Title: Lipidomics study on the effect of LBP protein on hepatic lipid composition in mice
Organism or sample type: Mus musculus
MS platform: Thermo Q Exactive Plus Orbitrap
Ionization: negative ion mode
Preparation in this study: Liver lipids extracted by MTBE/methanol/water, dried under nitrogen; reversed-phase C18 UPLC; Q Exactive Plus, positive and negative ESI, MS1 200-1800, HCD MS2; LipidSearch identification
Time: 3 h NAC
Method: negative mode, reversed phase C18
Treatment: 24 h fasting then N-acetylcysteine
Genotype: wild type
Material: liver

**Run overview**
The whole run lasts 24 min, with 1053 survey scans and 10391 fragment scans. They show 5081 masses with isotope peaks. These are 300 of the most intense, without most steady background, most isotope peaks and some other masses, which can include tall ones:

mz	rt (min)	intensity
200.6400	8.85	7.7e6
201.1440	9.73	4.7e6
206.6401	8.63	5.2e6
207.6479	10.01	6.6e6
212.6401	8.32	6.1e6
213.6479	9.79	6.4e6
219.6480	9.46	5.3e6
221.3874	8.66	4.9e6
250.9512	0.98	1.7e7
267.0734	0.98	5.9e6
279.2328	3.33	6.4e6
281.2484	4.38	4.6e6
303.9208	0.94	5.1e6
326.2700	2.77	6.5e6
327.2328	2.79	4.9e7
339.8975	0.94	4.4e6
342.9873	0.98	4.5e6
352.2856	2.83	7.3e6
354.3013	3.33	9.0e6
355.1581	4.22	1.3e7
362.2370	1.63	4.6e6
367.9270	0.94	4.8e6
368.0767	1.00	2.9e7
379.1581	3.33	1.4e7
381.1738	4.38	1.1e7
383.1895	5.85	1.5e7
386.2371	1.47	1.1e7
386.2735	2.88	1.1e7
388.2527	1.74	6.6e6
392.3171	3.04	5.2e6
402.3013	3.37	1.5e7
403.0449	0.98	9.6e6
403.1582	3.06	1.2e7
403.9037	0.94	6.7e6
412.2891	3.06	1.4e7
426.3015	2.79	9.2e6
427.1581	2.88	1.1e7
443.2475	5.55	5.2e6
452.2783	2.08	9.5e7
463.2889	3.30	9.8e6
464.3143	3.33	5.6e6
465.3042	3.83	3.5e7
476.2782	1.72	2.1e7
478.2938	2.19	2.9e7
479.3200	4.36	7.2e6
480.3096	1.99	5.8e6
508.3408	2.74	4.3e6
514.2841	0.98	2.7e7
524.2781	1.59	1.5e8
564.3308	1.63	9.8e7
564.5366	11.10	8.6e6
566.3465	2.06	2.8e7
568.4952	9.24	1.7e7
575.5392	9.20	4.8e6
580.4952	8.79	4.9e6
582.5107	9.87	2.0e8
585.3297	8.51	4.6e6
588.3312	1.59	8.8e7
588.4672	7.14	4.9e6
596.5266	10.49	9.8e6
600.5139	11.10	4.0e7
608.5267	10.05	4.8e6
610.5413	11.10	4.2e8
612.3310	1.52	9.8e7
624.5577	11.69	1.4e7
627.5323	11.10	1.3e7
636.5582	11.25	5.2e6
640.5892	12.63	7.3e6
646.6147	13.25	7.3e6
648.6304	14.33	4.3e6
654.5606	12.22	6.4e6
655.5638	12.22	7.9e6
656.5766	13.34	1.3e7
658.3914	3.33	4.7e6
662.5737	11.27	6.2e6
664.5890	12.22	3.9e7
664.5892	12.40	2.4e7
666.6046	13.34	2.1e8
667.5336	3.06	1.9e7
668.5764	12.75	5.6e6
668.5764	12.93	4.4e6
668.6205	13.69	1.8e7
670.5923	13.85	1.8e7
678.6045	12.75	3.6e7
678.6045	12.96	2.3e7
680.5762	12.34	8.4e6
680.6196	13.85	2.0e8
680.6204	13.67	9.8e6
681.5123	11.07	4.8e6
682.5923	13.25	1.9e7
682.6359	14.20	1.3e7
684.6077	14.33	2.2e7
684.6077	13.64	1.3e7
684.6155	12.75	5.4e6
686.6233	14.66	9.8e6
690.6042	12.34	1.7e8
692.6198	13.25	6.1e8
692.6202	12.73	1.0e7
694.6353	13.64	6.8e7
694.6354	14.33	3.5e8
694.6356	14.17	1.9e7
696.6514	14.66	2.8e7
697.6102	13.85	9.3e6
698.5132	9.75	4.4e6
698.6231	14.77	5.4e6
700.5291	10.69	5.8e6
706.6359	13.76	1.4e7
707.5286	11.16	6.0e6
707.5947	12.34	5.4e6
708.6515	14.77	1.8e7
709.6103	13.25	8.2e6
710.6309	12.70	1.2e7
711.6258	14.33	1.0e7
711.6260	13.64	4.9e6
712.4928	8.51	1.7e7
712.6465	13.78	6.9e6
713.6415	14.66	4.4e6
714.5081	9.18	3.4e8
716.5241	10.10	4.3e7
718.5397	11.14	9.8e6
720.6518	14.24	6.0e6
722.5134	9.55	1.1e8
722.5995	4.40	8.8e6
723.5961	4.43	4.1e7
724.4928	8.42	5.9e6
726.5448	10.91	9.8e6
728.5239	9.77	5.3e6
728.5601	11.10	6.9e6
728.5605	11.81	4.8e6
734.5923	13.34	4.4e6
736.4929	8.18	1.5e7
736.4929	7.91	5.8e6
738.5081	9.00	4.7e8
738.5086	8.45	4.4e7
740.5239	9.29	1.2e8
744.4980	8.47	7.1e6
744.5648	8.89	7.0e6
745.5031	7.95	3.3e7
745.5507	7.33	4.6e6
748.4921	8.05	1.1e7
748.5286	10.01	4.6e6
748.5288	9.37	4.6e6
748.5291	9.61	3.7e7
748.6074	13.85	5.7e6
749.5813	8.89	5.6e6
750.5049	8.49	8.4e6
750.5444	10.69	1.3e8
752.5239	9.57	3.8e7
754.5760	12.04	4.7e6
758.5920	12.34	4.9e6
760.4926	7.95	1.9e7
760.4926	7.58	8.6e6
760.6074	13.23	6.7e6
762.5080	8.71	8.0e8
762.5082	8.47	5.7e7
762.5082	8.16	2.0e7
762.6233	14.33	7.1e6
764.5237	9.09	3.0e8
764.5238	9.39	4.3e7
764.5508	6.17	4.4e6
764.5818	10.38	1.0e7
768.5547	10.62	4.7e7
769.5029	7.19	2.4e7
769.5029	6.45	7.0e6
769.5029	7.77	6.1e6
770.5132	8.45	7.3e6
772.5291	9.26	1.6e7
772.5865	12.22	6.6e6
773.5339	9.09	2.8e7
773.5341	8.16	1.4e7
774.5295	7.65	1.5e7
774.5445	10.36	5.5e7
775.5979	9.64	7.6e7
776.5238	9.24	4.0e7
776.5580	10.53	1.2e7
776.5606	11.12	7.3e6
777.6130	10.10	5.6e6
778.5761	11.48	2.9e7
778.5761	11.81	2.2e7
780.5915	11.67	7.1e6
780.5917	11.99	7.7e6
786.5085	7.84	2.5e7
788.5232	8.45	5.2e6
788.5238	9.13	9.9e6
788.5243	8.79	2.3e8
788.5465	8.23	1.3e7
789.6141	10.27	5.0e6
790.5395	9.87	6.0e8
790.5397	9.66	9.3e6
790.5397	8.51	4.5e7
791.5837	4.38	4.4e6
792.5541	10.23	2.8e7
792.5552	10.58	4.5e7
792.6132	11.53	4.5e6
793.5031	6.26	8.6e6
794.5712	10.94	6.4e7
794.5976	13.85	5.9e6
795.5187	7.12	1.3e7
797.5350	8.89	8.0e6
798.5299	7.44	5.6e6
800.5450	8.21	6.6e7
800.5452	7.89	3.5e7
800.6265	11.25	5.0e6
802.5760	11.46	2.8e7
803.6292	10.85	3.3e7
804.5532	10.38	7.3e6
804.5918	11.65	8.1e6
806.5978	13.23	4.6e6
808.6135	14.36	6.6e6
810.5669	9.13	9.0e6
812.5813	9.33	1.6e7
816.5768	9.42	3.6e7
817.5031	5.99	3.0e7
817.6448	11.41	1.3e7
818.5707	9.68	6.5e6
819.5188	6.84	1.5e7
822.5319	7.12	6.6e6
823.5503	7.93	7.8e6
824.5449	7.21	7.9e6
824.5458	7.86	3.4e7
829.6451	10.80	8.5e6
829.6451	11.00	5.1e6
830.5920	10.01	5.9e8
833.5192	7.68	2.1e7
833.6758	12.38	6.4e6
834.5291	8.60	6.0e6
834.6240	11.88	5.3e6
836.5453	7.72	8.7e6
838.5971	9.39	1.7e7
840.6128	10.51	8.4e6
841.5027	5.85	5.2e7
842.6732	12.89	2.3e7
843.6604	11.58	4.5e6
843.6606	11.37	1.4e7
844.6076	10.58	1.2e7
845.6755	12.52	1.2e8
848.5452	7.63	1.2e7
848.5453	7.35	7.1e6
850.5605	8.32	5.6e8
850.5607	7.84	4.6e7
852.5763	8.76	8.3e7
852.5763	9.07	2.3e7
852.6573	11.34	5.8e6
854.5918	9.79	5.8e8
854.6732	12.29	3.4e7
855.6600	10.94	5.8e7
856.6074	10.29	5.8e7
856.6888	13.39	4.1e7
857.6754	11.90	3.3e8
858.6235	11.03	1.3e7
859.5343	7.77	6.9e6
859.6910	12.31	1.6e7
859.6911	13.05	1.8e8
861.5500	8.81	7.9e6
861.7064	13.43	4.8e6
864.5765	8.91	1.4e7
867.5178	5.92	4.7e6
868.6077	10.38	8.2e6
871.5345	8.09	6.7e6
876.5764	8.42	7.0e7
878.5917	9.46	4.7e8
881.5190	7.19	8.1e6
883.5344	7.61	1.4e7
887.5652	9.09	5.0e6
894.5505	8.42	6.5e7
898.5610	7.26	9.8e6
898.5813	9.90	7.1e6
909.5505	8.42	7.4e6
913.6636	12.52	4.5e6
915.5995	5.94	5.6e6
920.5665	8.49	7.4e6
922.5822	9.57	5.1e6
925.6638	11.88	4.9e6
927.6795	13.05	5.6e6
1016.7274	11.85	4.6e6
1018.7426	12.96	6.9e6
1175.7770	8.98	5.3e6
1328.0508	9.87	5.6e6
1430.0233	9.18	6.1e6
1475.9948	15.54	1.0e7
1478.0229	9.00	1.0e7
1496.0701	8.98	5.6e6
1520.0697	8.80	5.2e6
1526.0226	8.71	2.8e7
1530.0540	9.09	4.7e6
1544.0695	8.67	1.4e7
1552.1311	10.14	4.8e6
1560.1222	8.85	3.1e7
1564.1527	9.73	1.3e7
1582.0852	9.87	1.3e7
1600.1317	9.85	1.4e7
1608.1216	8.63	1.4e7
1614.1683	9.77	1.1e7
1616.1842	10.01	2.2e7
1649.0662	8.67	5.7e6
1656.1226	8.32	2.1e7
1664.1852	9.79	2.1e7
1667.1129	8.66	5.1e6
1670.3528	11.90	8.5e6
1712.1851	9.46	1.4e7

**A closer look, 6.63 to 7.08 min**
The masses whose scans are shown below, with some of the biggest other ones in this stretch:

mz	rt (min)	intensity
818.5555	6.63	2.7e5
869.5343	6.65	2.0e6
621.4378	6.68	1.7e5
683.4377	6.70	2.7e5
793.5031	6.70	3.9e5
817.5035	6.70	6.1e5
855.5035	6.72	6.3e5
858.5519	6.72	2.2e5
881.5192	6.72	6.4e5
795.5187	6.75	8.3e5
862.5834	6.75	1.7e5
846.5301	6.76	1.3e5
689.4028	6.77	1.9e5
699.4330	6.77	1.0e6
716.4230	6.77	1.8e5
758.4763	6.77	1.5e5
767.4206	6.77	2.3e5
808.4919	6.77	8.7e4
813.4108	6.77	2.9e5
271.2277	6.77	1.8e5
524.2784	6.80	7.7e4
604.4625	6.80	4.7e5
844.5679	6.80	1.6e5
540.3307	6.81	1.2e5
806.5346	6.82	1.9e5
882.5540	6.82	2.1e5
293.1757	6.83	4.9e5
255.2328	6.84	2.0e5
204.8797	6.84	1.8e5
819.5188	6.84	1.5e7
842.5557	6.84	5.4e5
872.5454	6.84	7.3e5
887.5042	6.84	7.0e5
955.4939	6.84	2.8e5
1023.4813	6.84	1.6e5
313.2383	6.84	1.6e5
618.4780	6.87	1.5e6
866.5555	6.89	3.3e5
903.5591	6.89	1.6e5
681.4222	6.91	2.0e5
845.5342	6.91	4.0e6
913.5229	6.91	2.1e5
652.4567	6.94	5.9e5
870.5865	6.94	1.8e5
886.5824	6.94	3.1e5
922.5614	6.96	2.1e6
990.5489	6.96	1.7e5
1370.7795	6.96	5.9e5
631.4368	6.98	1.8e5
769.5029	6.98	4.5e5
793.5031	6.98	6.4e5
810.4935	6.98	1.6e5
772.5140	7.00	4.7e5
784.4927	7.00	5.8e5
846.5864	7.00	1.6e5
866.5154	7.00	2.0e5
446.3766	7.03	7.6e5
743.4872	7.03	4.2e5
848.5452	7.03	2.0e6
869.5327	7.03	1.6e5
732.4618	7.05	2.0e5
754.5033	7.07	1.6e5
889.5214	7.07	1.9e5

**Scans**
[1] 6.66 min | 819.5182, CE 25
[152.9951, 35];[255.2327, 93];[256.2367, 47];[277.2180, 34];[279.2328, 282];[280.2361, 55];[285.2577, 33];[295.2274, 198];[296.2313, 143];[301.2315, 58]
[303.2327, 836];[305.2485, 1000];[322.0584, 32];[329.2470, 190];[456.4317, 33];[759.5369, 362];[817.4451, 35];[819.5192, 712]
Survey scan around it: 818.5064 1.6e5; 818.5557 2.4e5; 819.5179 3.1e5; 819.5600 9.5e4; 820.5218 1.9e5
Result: Fragments are those of a phosphatidylglycerol (or its isomer BMP). Mass fits PG 20:3_20:4, C46H77O10P, as [M-H]-. Double-bond positions are not determined.
Peaks: 255.2327: C16H31O2-; 279.2328: C18H31O2-; 295.2274: C18H31O3-; 303.2327: C20H31O2-; 305.2485: C20H33O2-; 819.5192: C46H76O10P- precursor

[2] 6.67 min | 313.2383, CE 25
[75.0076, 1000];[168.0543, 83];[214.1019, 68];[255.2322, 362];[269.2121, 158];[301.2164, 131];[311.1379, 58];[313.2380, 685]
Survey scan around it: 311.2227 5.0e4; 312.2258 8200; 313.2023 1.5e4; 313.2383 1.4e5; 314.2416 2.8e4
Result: Ion C18H33O4-, likely [M-H]- of C18H34O4; structure open.

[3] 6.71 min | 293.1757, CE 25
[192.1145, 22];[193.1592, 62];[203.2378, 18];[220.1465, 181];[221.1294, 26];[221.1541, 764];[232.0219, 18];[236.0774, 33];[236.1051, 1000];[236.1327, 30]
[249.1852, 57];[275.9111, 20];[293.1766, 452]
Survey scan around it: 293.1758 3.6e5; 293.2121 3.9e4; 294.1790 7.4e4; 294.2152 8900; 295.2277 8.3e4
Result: The ion is C17H25O4-.
Peaks: 193.1592: C13H21O-; 220.1465: C14H20O2-•; 221.1541: C14H21O2- loss of C3H4O2; 236.1051: C13H16O4-•; 249.1852: C16H25O2- loss of CO2; 293.1766: C17H25O4- precursor

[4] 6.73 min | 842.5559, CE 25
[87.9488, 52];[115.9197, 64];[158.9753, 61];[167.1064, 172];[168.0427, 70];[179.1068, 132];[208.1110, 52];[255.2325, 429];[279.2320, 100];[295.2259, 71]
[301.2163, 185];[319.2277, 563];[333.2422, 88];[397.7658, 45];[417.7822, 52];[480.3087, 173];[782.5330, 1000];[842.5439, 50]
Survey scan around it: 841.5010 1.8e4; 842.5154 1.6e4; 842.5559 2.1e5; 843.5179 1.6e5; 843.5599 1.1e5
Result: Lipid PC 36:4;O (C44H80NO9P, [M+HCOO]-); chains and positions are not fixed.
Peaks: 168.0427: C4H11NO4P-; 179.1068: C11H15O2-; 208.1110: C8H19NO3P-; 255.2325: C16H31O2-; 279.2320: C18H31O2-; 301.2163: C20H29O2-; 319.2277: C20H31O3-; 333.2422: C21H33O3-; 480.3087: C23H47NO7P-; 782.5330: C43H77NO9P- loss of C2H4O2

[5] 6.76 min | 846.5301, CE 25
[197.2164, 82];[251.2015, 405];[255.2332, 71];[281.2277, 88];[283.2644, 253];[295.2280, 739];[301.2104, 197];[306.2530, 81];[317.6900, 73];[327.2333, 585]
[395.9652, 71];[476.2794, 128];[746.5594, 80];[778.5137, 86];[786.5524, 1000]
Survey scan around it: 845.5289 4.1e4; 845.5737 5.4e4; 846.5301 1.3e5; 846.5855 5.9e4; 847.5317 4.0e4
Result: The ion is C47H77NO10P-. Class: Glycerophospholipids. This scan alone may not settle the call.
Peaks: 251.2015: C16H27O2-; 255.2332: C16H31O2-; 281.2277: C21H29-; 283.2644: C18H35O2-; 295.2280: C18H31O3-; 327.2333: C22H31O2-; 476.2794: C30H38NO4-

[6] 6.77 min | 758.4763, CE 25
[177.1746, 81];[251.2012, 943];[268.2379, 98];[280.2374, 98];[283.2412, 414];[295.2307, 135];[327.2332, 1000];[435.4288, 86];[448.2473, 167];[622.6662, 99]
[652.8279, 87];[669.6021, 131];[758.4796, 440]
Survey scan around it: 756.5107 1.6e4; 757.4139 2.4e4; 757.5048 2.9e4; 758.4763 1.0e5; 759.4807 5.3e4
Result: Ion C43H69NO8P-, likely [M-H]- of C43H70NO8P; structure open. This scan alone may not settle the call.
Peaks: 251.2012: C16H27O2-; 295.2307: C21H29N-•; 327.2332: C22H31O2-; 448.2473: C21H39NO7P-; 758.4796: C43H69NO8P- precursor

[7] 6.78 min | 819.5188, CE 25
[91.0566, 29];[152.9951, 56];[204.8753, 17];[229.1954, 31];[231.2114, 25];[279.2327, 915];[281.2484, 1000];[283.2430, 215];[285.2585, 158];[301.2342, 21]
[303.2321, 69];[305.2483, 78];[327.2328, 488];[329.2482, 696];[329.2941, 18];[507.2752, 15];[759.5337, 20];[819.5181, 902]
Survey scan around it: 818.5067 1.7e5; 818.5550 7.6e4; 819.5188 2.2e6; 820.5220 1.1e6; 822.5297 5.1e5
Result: Fragments are those of a phosphatidylglycerol (or its isomer BMP). Mass fits PG 40:7, C46H77O10P, as [M-H]-.
Peaks: 152.9951: C3H6O5P-; 279.2327: C18H31O2-; 281.2484: C18H33O2-; 283.2430: C21H31-; 285.2585: C21H33-; 303.2321: C20H31O2-; 305.2483: C20H33O2-; 327.2328: C22H31O2-; 329.2482: C22H33O2-; 819.5181: C46H76O10P- precursor

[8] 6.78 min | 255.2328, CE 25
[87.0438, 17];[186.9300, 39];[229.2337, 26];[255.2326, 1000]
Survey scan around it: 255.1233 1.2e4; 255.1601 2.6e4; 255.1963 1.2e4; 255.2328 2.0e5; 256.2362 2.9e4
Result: Likely inorganic or metal-containing ion. This scan alone may not settle the call.

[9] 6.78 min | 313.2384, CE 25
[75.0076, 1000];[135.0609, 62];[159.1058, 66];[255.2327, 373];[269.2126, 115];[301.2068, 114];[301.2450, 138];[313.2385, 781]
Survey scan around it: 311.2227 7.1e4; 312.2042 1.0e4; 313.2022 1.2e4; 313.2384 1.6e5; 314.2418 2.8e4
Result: Ion C18H33O4-, likely [M-H]- of C18H34O4; structure open.

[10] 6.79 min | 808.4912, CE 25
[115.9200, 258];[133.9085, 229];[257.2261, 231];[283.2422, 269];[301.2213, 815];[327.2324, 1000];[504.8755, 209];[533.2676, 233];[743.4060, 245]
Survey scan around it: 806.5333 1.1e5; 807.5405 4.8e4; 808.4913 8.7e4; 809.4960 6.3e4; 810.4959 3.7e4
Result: Tentatively the lipid PE 42:11 (C47H72NO8P, [M-H]-).

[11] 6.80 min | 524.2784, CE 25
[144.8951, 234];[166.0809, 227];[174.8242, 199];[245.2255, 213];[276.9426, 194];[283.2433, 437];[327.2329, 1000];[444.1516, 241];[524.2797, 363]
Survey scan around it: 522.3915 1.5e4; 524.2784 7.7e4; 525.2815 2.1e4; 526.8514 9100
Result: Tentatively the lipid LPE 22:6 (C27H44NO7P, [M-H]-).
Peaks: 283.2433: C21H31-; 327.2329: C22H31O2-; 524.2797: C27H43NO7P- precursor

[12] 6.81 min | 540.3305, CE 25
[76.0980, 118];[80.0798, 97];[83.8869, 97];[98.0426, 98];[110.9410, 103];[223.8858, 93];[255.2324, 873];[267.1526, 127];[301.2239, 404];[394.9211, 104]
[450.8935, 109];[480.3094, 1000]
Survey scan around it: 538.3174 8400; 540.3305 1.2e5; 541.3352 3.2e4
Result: Lipid: LPC 16:0 (C24H50NO7P, [M+HCOO]-). Branching and the place of the chain on the backbone are not determined.
Peaks: 255.2324: C16H31O2-; 480.3094: C23H47NO7P- loss of C2H4O2

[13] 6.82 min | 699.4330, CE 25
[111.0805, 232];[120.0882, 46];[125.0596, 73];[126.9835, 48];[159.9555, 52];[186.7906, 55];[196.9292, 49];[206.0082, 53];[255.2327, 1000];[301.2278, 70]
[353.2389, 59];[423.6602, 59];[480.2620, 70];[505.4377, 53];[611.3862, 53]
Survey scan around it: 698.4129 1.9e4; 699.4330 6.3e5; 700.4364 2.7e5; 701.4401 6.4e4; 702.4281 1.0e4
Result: Best ion formula, uncertain: C37H63O12-. This scan alone may not settle the call.
Peaks: 111.0805: C7H11O-; 255.2327: C16H31O2-

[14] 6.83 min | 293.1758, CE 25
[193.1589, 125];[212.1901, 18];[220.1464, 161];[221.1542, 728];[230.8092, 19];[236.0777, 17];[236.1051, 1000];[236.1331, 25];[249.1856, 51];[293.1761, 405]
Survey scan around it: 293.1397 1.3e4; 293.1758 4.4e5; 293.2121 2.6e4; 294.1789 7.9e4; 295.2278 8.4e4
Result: The ion is C17H25O4-.
Peaks: 193.1589: C13H21O-; 220.1464: C14H20O2-•; 221.1542: C14H21O2- loss of C3H4O2; 236.1051: C13H16O4-•; 249.1856: C16H25O2- loss of CO2; 293.1761: C17H25O4- precursor

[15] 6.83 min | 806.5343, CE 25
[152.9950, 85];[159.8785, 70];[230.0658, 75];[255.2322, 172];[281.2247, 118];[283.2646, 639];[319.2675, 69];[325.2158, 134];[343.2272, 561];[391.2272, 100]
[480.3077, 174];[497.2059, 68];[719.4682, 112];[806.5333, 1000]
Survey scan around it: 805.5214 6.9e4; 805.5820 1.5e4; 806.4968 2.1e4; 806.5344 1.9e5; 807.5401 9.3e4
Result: The ion is C45H77NO9P-.
Peaks: 152.9950: C3H6O5P-; 255.2322: C16H31O2-; 281.2247: C14H34O3P-; 283.2646: C18H35O2-; 343.2272: C22H31O3-; 391.2272: C26H31O3-; 480.3077: C23H47NO7P-; 719.4682: C44H66NO5P-•; 806.5333: C45H77NO9P- precursor

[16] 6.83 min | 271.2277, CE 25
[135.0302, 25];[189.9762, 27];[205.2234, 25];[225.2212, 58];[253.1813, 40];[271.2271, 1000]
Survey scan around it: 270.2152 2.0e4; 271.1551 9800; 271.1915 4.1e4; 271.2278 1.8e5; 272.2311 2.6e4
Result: The ion is C16H31O3-.

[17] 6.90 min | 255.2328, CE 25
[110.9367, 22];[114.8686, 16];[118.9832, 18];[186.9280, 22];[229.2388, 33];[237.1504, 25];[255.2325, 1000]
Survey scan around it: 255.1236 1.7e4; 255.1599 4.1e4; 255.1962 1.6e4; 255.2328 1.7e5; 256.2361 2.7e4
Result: Best ion formula, uncertain: C16H31O2-. This scan alone may not settle the call.

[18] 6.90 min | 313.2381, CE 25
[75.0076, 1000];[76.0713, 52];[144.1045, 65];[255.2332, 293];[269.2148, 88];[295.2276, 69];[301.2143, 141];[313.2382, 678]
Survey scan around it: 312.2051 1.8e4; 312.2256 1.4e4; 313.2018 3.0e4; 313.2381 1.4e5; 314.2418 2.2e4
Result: Ion C18H33O4-, likely [M-H]- of C18H34O4; structure open.

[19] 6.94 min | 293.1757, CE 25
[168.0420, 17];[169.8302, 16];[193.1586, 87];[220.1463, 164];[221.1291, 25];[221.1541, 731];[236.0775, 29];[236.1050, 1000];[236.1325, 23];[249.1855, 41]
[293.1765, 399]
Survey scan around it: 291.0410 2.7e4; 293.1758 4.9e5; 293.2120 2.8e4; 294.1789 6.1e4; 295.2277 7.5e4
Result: The ion is C17H25O4-.
Peaks: 193.1586: C13H21O-; 220.1463: C14H20O2-•; 221.1541: C14H21O2- loss of C3H4O2; 236.1050: C13H16O4-•; 249.1855: C16H25O2- loss of CO2; 293.1765: C17H25O4- precursor

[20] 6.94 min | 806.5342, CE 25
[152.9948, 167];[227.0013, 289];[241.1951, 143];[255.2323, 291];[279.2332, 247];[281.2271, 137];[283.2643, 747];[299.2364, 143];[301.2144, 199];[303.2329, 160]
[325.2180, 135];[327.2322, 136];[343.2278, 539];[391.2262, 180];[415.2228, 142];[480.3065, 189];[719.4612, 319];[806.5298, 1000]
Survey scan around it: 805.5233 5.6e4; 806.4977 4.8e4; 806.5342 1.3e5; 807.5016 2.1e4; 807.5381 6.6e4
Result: Ion C45H77NO9P-, likely [M-H]- of C45H78NO9P; structure open.
Peaks: 152.9948: C3H6O5P-; 241.1951: C18H25-; 255.2323: C16H31O2-; 279.2332: C18H31O2-; 281.2271: C21H29-; 283.2643: C18H35O2-; 303.2329: C20H31O2-; 325.2180: C22H29O2-; 327.2322: C22H31O2-; 343.2278: C22H31O3-; 391.2262: C19H36O6P-; 806.5298: C45H77NO9P- precursor

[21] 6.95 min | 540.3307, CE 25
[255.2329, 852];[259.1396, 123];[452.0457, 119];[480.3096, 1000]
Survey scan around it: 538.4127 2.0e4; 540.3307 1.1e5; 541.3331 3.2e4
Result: The ion is C25H51NO9P-.
Peaks: 255.2329: C16H31O2-; 480.3096: C23H47NO7P- loss of C2H4O2

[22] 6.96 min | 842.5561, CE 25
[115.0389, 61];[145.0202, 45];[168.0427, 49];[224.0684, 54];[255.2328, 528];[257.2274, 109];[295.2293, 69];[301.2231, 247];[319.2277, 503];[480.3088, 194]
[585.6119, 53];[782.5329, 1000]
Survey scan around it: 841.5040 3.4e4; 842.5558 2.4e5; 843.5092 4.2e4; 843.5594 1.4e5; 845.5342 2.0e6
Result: Ion C45H81NO11P-, likely [M+HCOO]- of C44H80NO9P; structure open. Class: Glycerophospholipids.
Peaks: 168.0427: C4H11NO4P-; 224.0684: C7H15NO5P-; 255.2328: C16H31O2-; 257.2274: C19H29-; 319.2277: C20H31O3-; 480.3088: C23H47NO7P-; 782.5329: C43H77NO9P- loss of C2H4O2

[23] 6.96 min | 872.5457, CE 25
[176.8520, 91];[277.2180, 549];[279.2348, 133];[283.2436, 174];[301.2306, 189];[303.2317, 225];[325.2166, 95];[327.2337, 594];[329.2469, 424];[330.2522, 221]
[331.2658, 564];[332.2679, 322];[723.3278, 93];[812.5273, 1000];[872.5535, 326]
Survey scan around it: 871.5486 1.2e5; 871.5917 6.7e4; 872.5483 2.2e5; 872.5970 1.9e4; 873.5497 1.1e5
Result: Lipid: PC 18:3_22:6 (C48H78NO8P, [M+HCOO]-).
Peaks: 277.2180: C18H29O2-; 283.2436: C21H31-; 303.2317: C20H31O2-; 325.2166: C22H29O2-; 872.5535: C49H79NO10P- precursor

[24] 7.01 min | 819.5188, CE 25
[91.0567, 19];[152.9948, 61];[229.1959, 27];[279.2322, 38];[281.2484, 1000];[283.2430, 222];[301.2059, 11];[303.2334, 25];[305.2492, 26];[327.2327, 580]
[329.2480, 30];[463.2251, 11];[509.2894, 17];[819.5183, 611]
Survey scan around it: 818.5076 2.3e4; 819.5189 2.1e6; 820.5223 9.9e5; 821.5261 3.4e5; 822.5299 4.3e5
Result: Lipid: PG 18:1_22:6 (C46H77O10P, [M-H]-).
Peaks: 152.9948: C3H6O5P-; 281.2484: C18H33O2-; 283.2430: C21H31-; 327.2327: C22H31O2-; 819.5183: C46H76O10P- precursor

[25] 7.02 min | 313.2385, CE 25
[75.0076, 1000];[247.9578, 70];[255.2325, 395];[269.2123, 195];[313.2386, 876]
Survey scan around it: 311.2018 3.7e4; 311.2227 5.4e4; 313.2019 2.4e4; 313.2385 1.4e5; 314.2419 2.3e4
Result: Ion C18H33O4-, likely [M-H]- of C18H34O4; structure open.

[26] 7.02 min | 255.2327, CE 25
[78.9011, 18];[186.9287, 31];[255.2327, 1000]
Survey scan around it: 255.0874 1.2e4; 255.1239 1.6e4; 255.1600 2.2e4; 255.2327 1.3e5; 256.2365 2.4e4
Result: Best ion formula, uncertain: C16H31O2-. This scan alone may not settle the call.

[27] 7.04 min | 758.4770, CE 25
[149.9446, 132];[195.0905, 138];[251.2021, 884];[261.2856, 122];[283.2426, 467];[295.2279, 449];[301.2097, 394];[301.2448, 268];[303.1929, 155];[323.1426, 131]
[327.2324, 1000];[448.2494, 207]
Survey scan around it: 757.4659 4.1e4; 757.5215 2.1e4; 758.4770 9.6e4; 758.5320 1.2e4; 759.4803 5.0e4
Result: Tentatively the lipid PE 38:8 (C43H70NO8P, [M-H]-).
Peaks: 195.0905: C10H13NO3-•; 251.2021: C16H27O2-; 283.2426: C21H31-; 295.2279: C18H31O3-; 327.2324: C22H31O2-; 448.2494: C28H34NO4-

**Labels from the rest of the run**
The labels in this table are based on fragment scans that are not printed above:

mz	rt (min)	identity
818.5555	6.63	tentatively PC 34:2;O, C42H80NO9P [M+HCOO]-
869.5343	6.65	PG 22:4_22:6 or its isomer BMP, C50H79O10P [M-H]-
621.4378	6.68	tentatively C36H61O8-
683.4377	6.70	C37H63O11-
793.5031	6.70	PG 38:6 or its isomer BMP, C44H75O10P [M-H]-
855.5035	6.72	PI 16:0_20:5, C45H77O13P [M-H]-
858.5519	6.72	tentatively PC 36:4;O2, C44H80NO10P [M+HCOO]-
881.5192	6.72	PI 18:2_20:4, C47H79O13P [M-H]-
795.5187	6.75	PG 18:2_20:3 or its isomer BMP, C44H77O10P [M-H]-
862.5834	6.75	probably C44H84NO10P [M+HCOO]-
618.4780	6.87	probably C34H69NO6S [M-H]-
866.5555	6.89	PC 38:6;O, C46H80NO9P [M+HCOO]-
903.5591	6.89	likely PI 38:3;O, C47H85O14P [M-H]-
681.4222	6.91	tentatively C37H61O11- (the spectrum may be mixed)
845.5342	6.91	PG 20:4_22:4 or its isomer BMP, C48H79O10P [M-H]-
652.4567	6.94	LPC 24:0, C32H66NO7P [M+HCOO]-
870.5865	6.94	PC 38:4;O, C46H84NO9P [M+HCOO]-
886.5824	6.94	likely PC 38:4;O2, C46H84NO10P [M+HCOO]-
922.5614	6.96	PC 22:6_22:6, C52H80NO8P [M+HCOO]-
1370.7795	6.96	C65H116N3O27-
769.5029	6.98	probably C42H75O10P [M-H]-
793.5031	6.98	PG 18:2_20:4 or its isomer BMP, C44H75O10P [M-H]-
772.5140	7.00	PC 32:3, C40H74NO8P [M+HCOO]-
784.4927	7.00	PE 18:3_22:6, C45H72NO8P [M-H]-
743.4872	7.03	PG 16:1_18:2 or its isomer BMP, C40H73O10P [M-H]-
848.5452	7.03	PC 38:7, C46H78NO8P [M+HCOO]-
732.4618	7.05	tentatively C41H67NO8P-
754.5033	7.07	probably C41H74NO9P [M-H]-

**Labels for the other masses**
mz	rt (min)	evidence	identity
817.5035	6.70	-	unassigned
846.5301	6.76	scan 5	probably C47H77NO10P-
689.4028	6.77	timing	probably [M+Cl]- of the molecule that gives 699.4330 (tentatively C36H62O10)
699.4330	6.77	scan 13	tentatively C37H63O12-, which with 689.4028, 716.4230 and 767.4206 fits [M+HCOO]- of C36H62O10
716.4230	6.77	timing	probably [M+NO3]- of the molecule that gives 699.4330 (tentatively C36H62O10)
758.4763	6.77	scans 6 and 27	tentatively PE 38:8, C43H70NO8P [M-H]-
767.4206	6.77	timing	probably [M+HCOO+HCOONa]- of the molecule that gives 699.4330 (tentatively C36H62O10)
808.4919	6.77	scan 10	tentatively PE 42:11, C47H72NO8P [M-H]-
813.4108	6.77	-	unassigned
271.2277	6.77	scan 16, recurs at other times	probably C16H31O3- (perhaps background, or a peak's tail)
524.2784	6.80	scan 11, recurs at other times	tentatively LPE 22:6, C27H44NO7P [M-H]- (perhaps background, or a peak's tail)
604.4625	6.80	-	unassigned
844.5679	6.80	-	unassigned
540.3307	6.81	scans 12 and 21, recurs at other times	LPC 16:0, C24H50NO7P [M+HCOO]- (perhaps background, or a peak's tail)
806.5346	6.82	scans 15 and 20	probably C45H78NO9P [M-H]-
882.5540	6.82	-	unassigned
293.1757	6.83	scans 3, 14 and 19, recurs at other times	C17H25O4- (perhaps background, or a peak's tail)
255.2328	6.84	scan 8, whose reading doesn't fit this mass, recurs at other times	unassigned (perhaps background, or a peak's tail)
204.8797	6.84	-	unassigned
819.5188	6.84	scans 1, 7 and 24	PG 20:3_20:4 or its isomer BMP, C46H77O10P [M-H]-
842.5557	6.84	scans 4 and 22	PC 36:4;O, C44H80NO9P [M+HCOO]-
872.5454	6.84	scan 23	PC 18:3_22:6, C48H78NO8P [M+HCOO]-
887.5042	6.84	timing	probably [M-H+HCOONa]- of the molecule that gives 819.5188 (PG 20:3_20:4 or its isomer BMP)
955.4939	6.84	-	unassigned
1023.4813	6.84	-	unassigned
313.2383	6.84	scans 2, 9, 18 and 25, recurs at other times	probably C18H34O4 [M-H]- (perhaps background, or a peak's tail)
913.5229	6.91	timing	probably [M-H+HCOONa]- of the molecule that gives 845.5342 (PG 20:4_22:4 or its isomer BMP)
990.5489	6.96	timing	probably [M+HCOO+HCOONa]- of the molecule that gives 922.5614 (PC 22:6_22:6)
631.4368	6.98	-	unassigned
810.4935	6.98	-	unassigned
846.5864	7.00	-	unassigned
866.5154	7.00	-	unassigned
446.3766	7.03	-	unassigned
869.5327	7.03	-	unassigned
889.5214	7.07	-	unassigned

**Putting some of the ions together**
- At 6.77 min, 4 masses probably come from one molecule, C36H62O10: 699.4330 [M+HCOO]-, 689.4028 [M+Cl]-, 716.4230 [M+NO3]- and 767.4206 [M+HCOO+HCOONa]-.
- At 6.84 min, 2 masses probably come from one molecule, PG 20:3_20:4 or its isomer BMP (C46H77O10P): 819.5188 [M-H]- and 887.5042 [M-H+HCOONa]-.
- At 6.91 min, 2 masses probably come from one molecule, PG 20:4_22:4 or its isomer BMP (C48H79O10P): 845.5342 [M-H]- and 913.5229 [M-H+HCOONa]-.
- At 6.96 min, 2 masses probably come from one molecule, PC 22:6_22:6 (C52H80NO8P): 922.5614 [M+HCOO]- and 990.5489 [M+HCOO+HCOONa]-.